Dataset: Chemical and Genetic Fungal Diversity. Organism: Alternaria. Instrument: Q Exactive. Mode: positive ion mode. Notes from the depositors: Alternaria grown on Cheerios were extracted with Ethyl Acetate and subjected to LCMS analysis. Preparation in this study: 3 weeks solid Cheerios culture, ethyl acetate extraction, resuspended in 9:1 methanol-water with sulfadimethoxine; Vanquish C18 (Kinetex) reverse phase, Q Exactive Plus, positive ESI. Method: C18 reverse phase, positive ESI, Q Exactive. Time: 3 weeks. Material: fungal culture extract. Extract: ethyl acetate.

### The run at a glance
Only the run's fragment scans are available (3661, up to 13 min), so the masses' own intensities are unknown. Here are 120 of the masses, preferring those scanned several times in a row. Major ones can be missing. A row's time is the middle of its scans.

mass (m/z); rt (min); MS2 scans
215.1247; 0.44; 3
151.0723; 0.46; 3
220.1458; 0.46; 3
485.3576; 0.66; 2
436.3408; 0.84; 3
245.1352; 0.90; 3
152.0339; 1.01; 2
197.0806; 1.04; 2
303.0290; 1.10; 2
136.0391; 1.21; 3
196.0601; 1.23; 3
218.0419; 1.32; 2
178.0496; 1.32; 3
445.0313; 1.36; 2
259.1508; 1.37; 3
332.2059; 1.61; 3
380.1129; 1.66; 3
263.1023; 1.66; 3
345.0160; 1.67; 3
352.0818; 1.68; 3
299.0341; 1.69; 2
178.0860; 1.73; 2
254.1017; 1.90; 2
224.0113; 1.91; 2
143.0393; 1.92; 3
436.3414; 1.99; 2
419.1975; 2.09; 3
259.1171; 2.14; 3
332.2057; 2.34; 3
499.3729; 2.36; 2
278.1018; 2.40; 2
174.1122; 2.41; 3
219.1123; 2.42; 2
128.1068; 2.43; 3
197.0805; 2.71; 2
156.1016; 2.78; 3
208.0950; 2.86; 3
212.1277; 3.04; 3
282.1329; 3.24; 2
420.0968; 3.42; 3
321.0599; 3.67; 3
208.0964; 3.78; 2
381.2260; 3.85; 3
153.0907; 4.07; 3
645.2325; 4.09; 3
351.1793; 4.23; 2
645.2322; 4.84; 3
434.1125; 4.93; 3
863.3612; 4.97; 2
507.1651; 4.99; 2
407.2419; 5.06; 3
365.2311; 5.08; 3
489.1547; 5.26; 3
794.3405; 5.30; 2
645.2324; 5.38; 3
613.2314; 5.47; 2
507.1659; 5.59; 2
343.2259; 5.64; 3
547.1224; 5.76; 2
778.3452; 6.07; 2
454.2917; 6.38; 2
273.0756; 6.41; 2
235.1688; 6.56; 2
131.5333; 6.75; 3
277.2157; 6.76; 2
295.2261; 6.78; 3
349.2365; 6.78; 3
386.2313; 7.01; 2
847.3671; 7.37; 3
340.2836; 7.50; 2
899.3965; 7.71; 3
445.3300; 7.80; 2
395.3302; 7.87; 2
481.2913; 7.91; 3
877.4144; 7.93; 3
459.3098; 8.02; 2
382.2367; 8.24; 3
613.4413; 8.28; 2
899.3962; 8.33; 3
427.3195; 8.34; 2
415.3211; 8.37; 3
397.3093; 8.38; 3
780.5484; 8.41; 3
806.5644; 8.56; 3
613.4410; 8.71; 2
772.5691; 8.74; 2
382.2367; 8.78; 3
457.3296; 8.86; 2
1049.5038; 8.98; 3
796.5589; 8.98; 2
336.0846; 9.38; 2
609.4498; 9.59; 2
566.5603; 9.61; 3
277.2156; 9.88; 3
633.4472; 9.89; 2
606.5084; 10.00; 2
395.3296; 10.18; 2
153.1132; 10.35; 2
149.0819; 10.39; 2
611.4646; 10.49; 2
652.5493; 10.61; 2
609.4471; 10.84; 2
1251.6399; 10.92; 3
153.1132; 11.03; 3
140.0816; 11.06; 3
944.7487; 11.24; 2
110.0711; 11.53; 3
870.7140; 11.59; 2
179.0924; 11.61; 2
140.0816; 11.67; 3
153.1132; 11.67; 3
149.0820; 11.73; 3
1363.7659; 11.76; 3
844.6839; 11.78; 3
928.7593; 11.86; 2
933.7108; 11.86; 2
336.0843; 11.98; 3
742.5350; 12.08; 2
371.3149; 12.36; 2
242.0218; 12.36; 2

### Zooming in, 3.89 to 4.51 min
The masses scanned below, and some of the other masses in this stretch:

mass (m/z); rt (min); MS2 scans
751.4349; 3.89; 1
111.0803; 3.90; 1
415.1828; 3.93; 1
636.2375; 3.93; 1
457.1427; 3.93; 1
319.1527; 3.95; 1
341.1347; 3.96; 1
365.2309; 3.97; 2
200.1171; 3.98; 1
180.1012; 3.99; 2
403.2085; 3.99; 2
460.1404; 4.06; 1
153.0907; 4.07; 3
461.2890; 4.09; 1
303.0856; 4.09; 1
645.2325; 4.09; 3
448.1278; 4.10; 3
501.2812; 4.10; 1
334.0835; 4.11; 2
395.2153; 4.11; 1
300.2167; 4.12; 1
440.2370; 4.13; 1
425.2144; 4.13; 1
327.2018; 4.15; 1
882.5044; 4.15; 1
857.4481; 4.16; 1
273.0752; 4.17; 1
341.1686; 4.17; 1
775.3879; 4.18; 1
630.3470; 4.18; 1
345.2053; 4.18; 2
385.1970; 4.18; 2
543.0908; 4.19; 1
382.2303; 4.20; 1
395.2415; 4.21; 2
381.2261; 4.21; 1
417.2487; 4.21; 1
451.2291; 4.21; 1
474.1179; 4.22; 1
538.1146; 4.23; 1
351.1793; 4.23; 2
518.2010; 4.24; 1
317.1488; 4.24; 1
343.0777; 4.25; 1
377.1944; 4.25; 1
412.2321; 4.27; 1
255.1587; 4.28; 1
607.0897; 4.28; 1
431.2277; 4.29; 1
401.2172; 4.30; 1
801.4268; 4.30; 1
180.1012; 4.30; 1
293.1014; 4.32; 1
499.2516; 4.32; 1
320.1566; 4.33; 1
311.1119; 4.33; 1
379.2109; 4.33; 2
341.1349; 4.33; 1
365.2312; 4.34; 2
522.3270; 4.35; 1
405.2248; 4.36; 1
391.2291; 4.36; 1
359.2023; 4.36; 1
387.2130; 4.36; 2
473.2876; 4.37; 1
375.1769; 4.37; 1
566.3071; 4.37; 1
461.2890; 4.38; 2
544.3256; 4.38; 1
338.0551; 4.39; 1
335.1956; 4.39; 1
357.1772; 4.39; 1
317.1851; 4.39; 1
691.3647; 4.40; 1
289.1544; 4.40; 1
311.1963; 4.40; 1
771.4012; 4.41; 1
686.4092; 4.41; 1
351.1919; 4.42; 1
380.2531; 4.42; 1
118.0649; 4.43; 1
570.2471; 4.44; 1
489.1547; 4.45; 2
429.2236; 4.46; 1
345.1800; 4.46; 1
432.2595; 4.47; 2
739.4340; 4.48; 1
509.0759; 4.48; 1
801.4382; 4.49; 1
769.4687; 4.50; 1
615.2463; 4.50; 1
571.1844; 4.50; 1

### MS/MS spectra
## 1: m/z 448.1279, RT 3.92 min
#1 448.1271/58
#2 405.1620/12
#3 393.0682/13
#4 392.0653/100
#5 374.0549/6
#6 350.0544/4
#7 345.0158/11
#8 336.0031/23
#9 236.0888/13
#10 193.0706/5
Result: Losses from the precursor: C4H8 to 392.0653. Ranked ion formulas (unconfirmed): C18H28NO8P2+ 0.35. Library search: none.

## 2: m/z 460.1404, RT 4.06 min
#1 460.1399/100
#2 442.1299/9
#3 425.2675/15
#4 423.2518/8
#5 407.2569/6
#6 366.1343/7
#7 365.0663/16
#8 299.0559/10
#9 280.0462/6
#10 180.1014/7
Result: Losses from the precursor: H2O to 442.1299. Formula: undetermined. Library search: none.

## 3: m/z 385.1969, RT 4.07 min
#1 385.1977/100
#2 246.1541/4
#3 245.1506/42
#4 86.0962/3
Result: C21H30NaO5+; most likely C21H30O5 as [M+Na]+. No structure assigned. (p = 0.85).
Annotated peaks: 245.1506 = C14H22NaO2+ loss of C7H8O3; 385.1977 = precursor
Candidates for C21H30O5 [M+Na]+, with the chance of each: Talarolutin A, CC1CC(=O)C2=C(O1)OC1(C)CCC3C(C)(C)C(O)CC(=O)C3(C)C1C2: 0.09; CC1CC(=O)C2=C(O1)OC1(C)CCC3(O)C(C)(C)CCC(=O)C3(C)C1C2: 0.06; something else: 0.85

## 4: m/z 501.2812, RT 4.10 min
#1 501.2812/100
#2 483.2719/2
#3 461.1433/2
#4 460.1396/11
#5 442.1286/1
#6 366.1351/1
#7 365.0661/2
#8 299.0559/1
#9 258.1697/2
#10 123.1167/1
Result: Best ion formula, uncertain: C27H42NaO7+. A better scan would help confirm this.

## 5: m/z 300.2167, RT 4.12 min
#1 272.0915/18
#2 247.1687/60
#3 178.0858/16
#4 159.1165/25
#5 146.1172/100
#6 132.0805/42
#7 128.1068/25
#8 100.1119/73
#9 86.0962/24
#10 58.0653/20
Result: Best ion formula, uncertain: C16H30NO4+. (p = 0.53).
Annotated peaks: 58.0653 = C3H8N+; 86.0962 = C5H12N+; 100.1119 = C6H14N+; 128.1068 = C7H14NO+ loss of C9H16O3; 132.0805 = C9H10N+; 146.1172 = C7H16NO2+ loss of C9H14O2; 159.1165 = C12H15+; 247.1687 = C16H23O2+ loss of 2 H2O + NH3

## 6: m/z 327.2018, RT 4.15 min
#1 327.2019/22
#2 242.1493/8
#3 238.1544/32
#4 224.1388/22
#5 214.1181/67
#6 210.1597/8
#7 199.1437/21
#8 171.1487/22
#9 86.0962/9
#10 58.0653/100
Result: C15H27N4O4+; most likely C15H26N4O4 as [M+H]+. No structure assigned. (p = 0.99).
Annotated peaks: 58.0653 = C3H8N+; 86.0962 = C5H12N+; 171.1487 = C9H19N2O+ loss of C6H8N2O3; 199.1437 = C10H19N2O2+ loss of C5H8N2O2; 210.1597 = C11H20N3O+ loss of C4H7NO3; 214.1181 = C9H16N3O3+ loss of C6H11NO; 224.1388 = C11H18N3O2+ loss of C4H9NO2; 238.1544 = C12H20N3O2+ loss of C3H7NO2; 242.1493 = C11H20N3O3+ loss of C4H7NO; 327.2019 = precursor

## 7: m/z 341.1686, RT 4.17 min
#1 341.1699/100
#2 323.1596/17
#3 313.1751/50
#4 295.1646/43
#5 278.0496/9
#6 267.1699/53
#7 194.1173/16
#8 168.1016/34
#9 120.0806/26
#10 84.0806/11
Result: C16H25N2O6+; most likely C16H24N2O6 as [M+H]+. No structure assigned. (p = 0.85).
Annotated peaks: 84.0806 = C5H10N+; 120.0806 = C8H10N+; 168.1016 = C9H14NO2+ loss of C7H11NO4; 194.1173 = C11H16NO2+ loss of C5H9NO4; 267.1699 = C14H23N2O3+ loss of C2H2O3; 295.1646 = C15H23N2O4+ loss of CH2O2; 313.1751 = C15H25N2O5+ loss of CO; 323.1596 = C16H23N2O5+ loss of H2O; 341.1699 = precursor

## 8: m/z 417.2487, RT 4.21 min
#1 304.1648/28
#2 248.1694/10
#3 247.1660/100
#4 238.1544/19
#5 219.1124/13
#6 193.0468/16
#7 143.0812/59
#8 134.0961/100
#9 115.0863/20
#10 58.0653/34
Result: C22H33N4O4+; most likely C22H32N4O4 as [M+H]+. No structure assigned. (p = 0.96).
Annotated peaks: 58.0653 = C3H8N+; 115.0863 = C5H11N2O+; 134.0961 = C9H12N+; 143.0812 = C6H11N2O2+; 219.1124 = C12H15N2O2+ loss of C10H18N2O2; 238.1544 = C12H20N3O2+ loss of C10H13NO2; 304.1648 = C16H22N3O3+ loss of C6H11NO
Candidates for C22H32N4O4 [M+H]+, with the chance of each: CC(C)CC1N=C(O)C(C)N(C)C(=O)CN=C(O)C(Cc2ccccc2)N(C)C1=O: 0.14; CC(C)CC1NC(=O)C(Cc2ccccc2)N(C)C(=O)CNC(=O)C(C)N(C)C1=O (in silico): 0.03; something else: 0.83

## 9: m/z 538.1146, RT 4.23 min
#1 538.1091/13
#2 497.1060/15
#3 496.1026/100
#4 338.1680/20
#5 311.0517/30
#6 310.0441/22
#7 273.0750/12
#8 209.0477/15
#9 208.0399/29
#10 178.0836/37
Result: Formula: undetermined. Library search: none.

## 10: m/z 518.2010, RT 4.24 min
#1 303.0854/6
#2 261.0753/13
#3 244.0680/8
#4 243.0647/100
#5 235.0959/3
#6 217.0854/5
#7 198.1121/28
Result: Level 4: C26H32NO10+.
Annotated peaks: 198.1121 = C10H16NO3+; 217.0854 = C13H13O3+; 243.0647 = C14H11O4+; 261.0753 = C14H13O5+; 303.0854 = C16H15O6+

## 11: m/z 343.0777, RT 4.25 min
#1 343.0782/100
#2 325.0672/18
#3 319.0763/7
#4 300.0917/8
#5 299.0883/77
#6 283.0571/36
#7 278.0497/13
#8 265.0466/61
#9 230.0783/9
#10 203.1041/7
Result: C16H16NaO7+; most likely C16H16O7 as [M+Na]+. No structure assigned. (p = 0.93).
Annotated peaks: 230.0783 = C10H14O6+•; 265.0466 = C14H10NaO4+ loss of C2H6O3; 283.0571 = C14H12NaO5+ loss of C2H4O2; 299.0883 = C15H16NaO5+ loss of CO2; 325.0672 = C16H14NaO6+ loss of H2O; 343.0782 = precursor

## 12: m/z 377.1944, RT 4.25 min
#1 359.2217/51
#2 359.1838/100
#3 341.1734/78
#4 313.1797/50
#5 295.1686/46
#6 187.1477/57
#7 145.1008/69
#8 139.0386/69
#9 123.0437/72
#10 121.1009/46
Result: Ion formula C21H29O6+; adduct and structure open. (p = 0.99).
Annotated peaks: 121.1009 = C9H13+; 123.0437 = C7H7O2+; 139.0386 = C7H7O3+; 145.1008 = C11H13+; 187.1477 = C14H19+ loss of C7H10O6; 295.1686 = C20H23O2+; 313.1797 = C20H25O3+ loss of CH2O2 + H2O; 341.1734 = C21H25O4+ loss of 2 H2O; 359.1838 = C21H27O5+ loss of H2O

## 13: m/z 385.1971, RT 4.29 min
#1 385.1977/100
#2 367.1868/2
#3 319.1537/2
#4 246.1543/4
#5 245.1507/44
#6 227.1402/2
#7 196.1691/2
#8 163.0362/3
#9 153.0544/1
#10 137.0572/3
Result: C21H30NaO5+; most likely C21H30O5 as [M+Na]+. No structure assigned. (p = 0.79).
Annotated peaks: 137.0572 = C6H10NaO2+; 163.0362 = C7H8NaO3+; 227.1402 = C14H20NaO+ loss of C7H10O4; 245.1507 = C14H22NaO2+ loss of C7H8O3; 385.1977 = precursor

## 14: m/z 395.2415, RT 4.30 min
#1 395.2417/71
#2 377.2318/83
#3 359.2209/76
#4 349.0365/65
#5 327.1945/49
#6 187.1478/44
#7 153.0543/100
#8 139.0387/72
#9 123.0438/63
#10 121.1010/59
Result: Ion formula C22H35O6+; adduct and structure open. (p = 0.99).
Annotated peaks: 121.1010 = C9H13+; 123.0438 = C7H7O2+; 139.0387 = C7H7O3+; 153.0543 = C8H9O3+; 187.1478 = C14H19+; 327.1945 = C21H27O3+; 359.2209 = C22H31O4+ loss of 2 H2O; 377.2318 = C22H33O5+ loss of H2O; 395.2417 = precursor

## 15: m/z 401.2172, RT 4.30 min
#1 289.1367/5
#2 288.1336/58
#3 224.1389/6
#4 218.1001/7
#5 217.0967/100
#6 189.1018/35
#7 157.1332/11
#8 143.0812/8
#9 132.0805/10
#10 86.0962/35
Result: Ion formula C21H29N4O4+; adduct and structure open. (p = 0.97).
Annotated peaks: 86.0962 = C5H12N+; 132.0805 = C9H10N+; 143.0812 = C6H11N2O2+; 157.1332 = C8H17N2O+; 189.1018 = C11H13N2O+; 217.0967 = C12H13N2O2+ loss of C9H16N2O2; 224.1389 = C11H18N3O2+ loss of C10H11NO2; 288.1336 = C15H18N3O3+ loss of C6H11NO

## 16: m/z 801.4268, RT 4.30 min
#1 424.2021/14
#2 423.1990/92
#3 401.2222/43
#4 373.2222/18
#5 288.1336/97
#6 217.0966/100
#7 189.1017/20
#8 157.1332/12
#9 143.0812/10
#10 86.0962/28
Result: C42H57N8O8+; most likely C21H28N4O4 as [2M+H]+. No structure assigned. (p = 0.79). Class: Carboxylic acids and derivatives. This ion alone may not settle the call.
Annotated peaks: 86.0962 = C5H12N+; 143.0812 = C6H11N2O2+; 157.1332 = C8H17N2O+; 189.1017 = C11H13N2O+; 217.0966 = C12H13N2O2+; 288.1336 = C15H18N3O3+; 401.2222 = C26H29N2O2+

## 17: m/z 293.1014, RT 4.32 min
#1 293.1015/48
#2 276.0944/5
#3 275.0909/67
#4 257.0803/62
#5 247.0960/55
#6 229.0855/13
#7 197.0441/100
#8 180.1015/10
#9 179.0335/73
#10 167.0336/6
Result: Ion formula C15H17O6+; adduct and structure open. (p = 1.00).
Annotated peaks: 167.0336 = C8H7O4+ loss of C7H10O2; 179.0335 = C9H7O4+ loss of C6H10O2; 197.0441 = C9H9O5+ loss of C6H8O; 229.0855 = C14H13O3+ loss of CH2O2 + H2O; 247.0960 = C14H15O4+ loss of CH2O2; 257.0803 = C15H13O4+ loss of 2 H2O; 275.0909 = C15H15O5+ loss of H2O; 293.1015 = precursor

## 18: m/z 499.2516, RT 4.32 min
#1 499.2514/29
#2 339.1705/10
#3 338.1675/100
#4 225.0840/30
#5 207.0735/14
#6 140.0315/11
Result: Best ion formula, uncertain: C24H36N4NaO6+. (p = 0.54).
Annotated peaks: 140.0315 = C4H7NNaO3+; 207.0735 = C8H12N2NaO3+; 225.0840 = C8H14N2NaO4+; 338.1675 = C14H25N3NaO5+ loss of C10H11NO; 499.2514 = precursor

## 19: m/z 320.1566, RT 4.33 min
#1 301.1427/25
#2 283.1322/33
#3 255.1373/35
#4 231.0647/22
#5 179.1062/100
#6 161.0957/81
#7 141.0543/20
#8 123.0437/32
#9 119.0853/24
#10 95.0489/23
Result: C18H23O5+; most likely C18H22O5 as [M+H]+. No structure assigned. What was isolated is the M+1 isotope of that ion. (p = 0.81)

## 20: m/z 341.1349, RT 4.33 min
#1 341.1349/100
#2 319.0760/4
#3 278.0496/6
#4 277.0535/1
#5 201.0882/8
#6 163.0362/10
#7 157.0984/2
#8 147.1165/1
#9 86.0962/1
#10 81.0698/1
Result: Fragments with one fitting formula: 147.1165 C11H15+, 86.0962 C5H12N+, 81.0698 C6H9+. Formula: undetermined. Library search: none.

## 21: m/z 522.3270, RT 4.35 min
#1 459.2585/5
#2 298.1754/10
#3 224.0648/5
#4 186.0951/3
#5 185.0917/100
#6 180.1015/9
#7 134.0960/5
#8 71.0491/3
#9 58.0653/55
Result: Fragments with one fitting formula: 58.0653 C3H8N+. Formula: undetermined. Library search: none.

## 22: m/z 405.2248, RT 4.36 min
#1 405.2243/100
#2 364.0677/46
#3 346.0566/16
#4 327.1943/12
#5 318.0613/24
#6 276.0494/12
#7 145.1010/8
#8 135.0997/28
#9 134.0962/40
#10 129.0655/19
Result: Fragments with one fitting formula: 145.1010 C11H13+, 134.0962 C9H12N+, 129.0655 C5H9N2O2+. Formula: undetermined. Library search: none.

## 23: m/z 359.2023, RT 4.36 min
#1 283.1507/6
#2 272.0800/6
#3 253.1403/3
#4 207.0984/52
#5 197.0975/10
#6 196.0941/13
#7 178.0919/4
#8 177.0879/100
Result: Ion formula C14H27N6O5+; adduct and structure open. (p = 0.97). Class: Organonitrogen compounds.
Annotated peaks: 177.0879 = C7H9N6+; 283.1507 = C11H19N6O3+ loss of C3H8O2

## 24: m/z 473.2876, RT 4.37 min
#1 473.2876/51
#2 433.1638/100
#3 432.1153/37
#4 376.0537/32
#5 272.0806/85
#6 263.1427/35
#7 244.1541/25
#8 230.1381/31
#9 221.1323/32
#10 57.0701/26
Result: Fragments with one fitting formula: 57.0701 C4H9+. Formula: undetermined. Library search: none.

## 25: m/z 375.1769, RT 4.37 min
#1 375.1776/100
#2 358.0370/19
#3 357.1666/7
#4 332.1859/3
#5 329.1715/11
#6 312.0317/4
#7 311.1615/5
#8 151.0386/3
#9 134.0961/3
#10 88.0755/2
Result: Best ion formula, uncertain: C19H28NaO6+.

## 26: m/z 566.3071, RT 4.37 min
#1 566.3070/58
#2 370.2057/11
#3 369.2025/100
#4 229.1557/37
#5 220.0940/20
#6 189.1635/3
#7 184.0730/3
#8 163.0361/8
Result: Ranked ion formulas (unconfirmed): C31H45NNaO7+ 0.19. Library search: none.

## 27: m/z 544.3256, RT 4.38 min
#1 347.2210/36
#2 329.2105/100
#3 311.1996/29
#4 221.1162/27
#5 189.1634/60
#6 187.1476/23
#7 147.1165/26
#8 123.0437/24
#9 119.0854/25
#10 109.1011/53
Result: Ranked ion formulas (unconfirmed): C31H46NO7+ 0.88. Assuming C31H46NO7+: peaks explained: 347.2210 C21H31O4+, 329.2105 C21H29O3+, 311.1996 C21H27O2+, 221.1162 C13H17O3+, 189.1634 C14H21+, 187.1476 C14H19+, 147.1165 C11H15+, 123.0437 C7H7O2+, 119.0854 C9H11+, 109.1011 C8H13+. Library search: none.

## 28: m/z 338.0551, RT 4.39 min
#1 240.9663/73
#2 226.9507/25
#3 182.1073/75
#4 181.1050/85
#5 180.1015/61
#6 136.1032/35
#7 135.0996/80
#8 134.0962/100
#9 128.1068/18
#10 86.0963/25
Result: Reads as inorganic or metal-containing ion. A better scan would help confirm this. (p = 0.78)

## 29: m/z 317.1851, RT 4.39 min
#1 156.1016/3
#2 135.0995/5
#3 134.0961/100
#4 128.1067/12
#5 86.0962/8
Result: Best ion formula, uncertain: C18H25N2O3+. (p = 0.89).
Annotated peaks: 86.0962 = C5H12N+; 128.1067 = C7H14NO+ loss of C11H11NO2; 134.0961 = C9H12N+ loss of C9H13NO3
Candidates for C18H26N2O4 [M+H-H2O]+, with the chance of each: Simplicilliumtide H, CCC(C)C(NC(C)=O)C(=O)N(C)C(Cc1ccccc1)C(=O)O: 0.34; CC(=O)NC(CC(C)C)C(=O)N(C)C(Cc1ccccc1)C(=O)O (in silico): 0.06; something else: 0.60

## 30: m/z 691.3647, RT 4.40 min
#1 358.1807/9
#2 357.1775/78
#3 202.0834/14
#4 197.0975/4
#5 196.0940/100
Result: Best ion formula, uncertain: C36H52N4NaO8+. (p = 0.67). Class: Carboxylic acids and derivatives.
Annotated peaks: 196.0940 = C8H15NNaO3+; 202.0834 = C10H13NNaO2+

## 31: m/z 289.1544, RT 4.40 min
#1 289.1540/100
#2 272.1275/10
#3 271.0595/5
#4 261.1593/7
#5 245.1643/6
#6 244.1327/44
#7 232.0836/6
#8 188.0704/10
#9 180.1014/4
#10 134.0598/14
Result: C16H21N2O3+; most likely C16H20N2O3 as [M+H]+. No structure assigned. (p = 0.86).
Annotated peaks: 134.0598 = C8H8NO+ loss of C8H13NO2; 180.1014 = C10H14NO2+ loss of C6H7NO; 188.0704 = C11H10NO2+ loss of C5H11NO; 232.0836 = C12H12N2O3+•; 244.1327 = C15H18NO2+ loss of CH3NO; 245.1643 = C15H21N2O+ loss of CO2; 261.1593 = C15H21N2O2+ loss of CO; 272.1275 = C16H18NO3+ loss of NH3; 289.1540 = precursor

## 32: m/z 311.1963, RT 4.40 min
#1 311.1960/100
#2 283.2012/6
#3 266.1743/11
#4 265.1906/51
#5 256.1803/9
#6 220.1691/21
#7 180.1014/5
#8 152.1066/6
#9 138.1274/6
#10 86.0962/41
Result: Best ion formula, uncertain: C16H27N2O4+. A better scan would help confirm this. (p = 0.80).
Annotated peaks: 86.0962 = C5H12N+; 138.1274 = C9H16N+ loss of C7H11NO4; 152.1066 = C9H14NO+ loss of C7H13NO3; 180.1014 = C10H14NO2+ loss of C6H13NO2; 220.1691 = C14H22NO+ loss of C2H5NO3; 265.1906 = C15H25N2O2+ loss of CH2O2; 266.1743 = C15H24NO3+ loss of CH3NO; 283.2012 = C15H27N2O3+ loss of CO; 311.1960 = precursor

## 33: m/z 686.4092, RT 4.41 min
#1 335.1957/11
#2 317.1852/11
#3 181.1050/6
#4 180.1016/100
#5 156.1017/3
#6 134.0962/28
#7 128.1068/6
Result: C36H56N5O8+; most likely C18H26N2O4 as [2M+NH4]+. No structure assigned. This ion alone may not settle the call. (p = 0.88).
Annotated peaks: 128.1068 = C7H14NO+; 134.0962 = C9H12N+; 180.1016 = C10H14NO2+; 317.1852 = C18H25N2O3+; 335.1957 = C18H27N2O4+

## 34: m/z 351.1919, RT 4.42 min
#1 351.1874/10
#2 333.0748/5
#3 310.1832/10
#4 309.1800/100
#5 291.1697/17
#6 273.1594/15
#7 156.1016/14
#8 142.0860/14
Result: Fragments with one fitting formula: 156.1016 C8H14NO2+, 142.0860 C7H12NO2+. Formula: undetermined. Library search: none.

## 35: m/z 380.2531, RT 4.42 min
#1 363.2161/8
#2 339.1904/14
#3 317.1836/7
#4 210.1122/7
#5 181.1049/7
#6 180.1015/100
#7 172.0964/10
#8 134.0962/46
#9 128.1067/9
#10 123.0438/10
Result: Best ion formula, uncertain: C20H34N3O4+. (p = 0.56).
Annotated peaks: 123.0438 = C7H7O2+; 128.1067 = C7H14NO+; 134.0962 = C9H12N+; 172.0964 = C8H14NO3+; 180.1015 = C10H14NO2+; 210.1122 = C11H16NO3+ loss of C9H18N2O

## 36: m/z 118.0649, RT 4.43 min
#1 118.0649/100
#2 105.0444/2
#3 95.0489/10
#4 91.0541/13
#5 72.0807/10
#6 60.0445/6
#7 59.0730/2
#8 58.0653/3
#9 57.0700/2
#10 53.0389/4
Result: Best ion formula, uncertain: C8H8N+.

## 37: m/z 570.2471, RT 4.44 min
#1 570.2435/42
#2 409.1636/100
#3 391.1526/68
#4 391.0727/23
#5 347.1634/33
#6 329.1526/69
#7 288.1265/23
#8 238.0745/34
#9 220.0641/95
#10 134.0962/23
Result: Fragments with one fitting formula: 134.0962 C9H12N+. Ranked ion formulas (unconfirmed): C26H40N3O9S+ 0.14. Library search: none.

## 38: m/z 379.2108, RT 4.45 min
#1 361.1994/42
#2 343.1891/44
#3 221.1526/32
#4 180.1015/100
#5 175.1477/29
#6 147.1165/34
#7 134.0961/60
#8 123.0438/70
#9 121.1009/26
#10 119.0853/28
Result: C21H31O6+; most likely C21H30O6 as [M+H]+. No structure assigned. (p = 0.83).
Annotated peaks: 119.0853 = C9H11+; 121.1009 = C9H13+; 123.0438 = C7H7O2+; 147.1165 = C11H15+; 175.1477 = C13H19+; 221.1526 = C14H21O2+ loss of C7H10O4; 343.1891 = C21H27O4+ loss of 2 H2O; 361.1994 = C21H29O5+ loss of H2O

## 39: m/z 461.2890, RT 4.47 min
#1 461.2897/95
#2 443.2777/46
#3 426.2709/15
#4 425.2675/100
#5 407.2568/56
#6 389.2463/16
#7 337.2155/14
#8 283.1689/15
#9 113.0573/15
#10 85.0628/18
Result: C27H41O6+; most likely C27H40O6 as [M+H]+. No structure assigned. (p = 0.74).
Annotated peaks: 283.1689 = C19H23O2+ loss of C8H18O4; 389.2463 = C27H33O2+; 407.2568 = C27H35O3+ loss of 3 H2O; 425.2675 = C27H37O4+ loss of 2 H2O; 443.2777 = C27H39O5+ loss of H2O; 461.2897 = precursor

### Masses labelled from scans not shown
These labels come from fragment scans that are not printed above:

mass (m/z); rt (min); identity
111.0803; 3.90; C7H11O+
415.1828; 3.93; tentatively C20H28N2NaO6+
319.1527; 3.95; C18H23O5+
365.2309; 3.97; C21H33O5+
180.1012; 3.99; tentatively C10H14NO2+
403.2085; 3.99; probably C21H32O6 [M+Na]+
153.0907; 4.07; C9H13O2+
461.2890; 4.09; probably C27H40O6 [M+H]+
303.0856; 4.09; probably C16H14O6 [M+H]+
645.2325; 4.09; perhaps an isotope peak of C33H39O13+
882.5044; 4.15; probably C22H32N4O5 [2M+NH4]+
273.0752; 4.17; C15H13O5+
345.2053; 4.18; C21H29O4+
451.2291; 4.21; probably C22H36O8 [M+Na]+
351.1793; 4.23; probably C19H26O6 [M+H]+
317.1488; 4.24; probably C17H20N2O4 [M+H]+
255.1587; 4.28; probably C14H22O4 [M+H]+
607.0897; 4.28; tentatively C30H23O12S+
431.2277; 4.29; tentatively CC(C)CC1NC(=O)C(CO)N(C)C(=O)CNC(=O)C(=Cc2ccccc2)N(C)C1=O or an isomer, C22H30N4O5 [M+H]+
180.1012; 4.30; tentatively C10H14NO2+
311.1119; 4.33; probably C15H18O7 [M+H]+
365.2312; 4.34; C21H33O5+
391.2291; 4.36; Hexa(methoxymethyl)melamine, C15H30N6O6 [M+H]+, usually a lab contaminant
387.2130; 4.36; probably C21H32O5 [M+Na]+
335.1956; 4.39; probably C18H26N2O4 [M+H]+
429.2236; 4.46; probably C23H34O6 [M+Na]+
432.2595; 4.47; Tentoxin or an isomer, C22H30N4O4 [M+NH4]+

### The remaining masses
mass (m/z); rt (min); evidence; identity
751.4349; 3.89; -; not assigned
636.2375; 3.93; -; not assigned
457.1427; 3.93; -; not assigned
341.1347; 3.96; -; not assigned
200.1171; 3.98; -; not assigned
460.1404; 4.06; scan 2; not assigned
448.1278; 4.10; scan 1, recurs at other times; not assigned (perhaps background, or a peak's tail)
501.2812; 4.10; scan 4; tentatively C27H42NaO7+
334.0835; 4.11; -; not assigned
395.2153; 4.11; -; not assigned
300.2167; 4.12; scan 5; tentatively C16H30NO4+
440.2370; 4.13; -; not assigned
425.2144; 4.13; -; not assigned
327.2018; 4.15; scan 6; probably C15H26N4O4 [M+H]+
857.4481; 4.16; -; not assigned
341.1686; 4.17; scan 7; probably C16H24N2O6 [M+H]+
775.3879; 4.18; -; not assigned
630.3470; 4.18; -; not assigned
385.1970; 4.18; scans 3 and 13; probably C21H30O5 [M+Na]+
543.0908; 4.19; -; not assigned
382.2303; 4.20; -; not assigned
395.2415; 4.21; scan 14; C22H35O6+
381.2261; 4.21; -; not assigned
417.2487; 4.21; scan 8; probably C22H32N4O4 [M+H]+
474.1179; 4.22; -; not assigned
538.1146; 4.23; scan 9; not assigned
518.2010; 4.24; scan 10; C26H32NO10+
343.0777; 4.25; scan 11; probably C16H16O7 [M+Na]+
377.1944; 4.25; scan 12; C21H29O6+
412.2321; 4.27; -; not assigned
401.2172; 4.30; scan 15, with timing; probably [M+H]+ of the molecule that gives 801.4268 (C21H28N4O4)
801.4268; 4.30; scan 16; probably C21H28N4O4 [2M+H]+
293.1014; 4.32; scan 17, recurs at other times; C15H17O6+ (perhaps background, or a peak's tail)
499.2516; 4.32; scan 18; tentatively C24H36N4NaO6+
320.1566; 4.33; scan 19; perhaps an isotope peak of C18H23O5+
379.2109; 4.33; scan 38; probably C21H30O6 [M+H]+
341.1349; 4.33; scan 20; not assigned
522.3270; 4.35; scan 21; not assigned
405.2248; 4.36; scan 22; not assigned
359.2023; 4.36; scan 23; C14H27N6O5+
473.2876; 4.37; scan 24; not assigned
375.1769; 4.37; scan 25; tentatively C19H28NaO6+
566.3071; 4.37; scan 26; not assigned
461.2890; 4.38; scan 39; probably C27H40O6 [M+H]+
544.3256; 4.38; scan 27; not assigned
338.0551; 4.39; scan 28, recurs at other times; probably an inorganic or metal-containing ion (perhaps background, or a peak's tail)
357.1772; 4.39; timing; probably [M+Na]+ of the molecule that gives 335.1956 (C18H26N2O4)
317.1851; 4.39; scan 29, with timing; probably [M+H-H2O]+ of the molecule that gives 335.1956 (C18H26N2O4)
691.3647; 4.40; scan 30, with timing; probably [2M+Na]+ of the molecule that gives 335.1956 (C18H26N2O4)
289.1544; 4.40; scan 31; probably C16H20N2O3 [M+H]+
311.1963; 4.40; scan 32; tentatively C16H27N2O4+
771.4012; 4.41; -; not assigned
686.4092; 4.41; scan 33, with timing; probably [2M+NH4]+ of the molecule that gives 335.1956 (C18H26N2O4)
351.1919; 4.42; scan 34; not assigned
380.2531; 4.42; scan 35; tentatively C20H34N3O4+
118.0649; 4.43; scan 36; tentatively C8H8N+
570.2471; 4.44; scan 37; not assigned
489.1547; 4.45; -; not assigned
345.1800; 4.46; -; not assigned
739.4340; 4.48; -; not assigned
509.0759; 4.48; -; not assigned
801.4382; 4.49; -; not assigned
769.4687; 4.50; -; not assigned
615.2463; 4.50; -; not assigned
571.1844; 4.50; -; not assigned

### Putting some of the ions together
- At 4.30 min, 2 masses probably come from one molecule, C21H28N4O4: 801.4268 [2M+H]+ and 401.2172 [M+H]+.
- At 4.39 min, 5 masses probably come from one molecule, C18H26N2O4: 335.1956 [M+H]+, 357.1772 [M+Na]+, 317.1851 [M+H-H2O]+, 691.3647 [2M+Na]+ and 686.4092 [2M+NH4]+.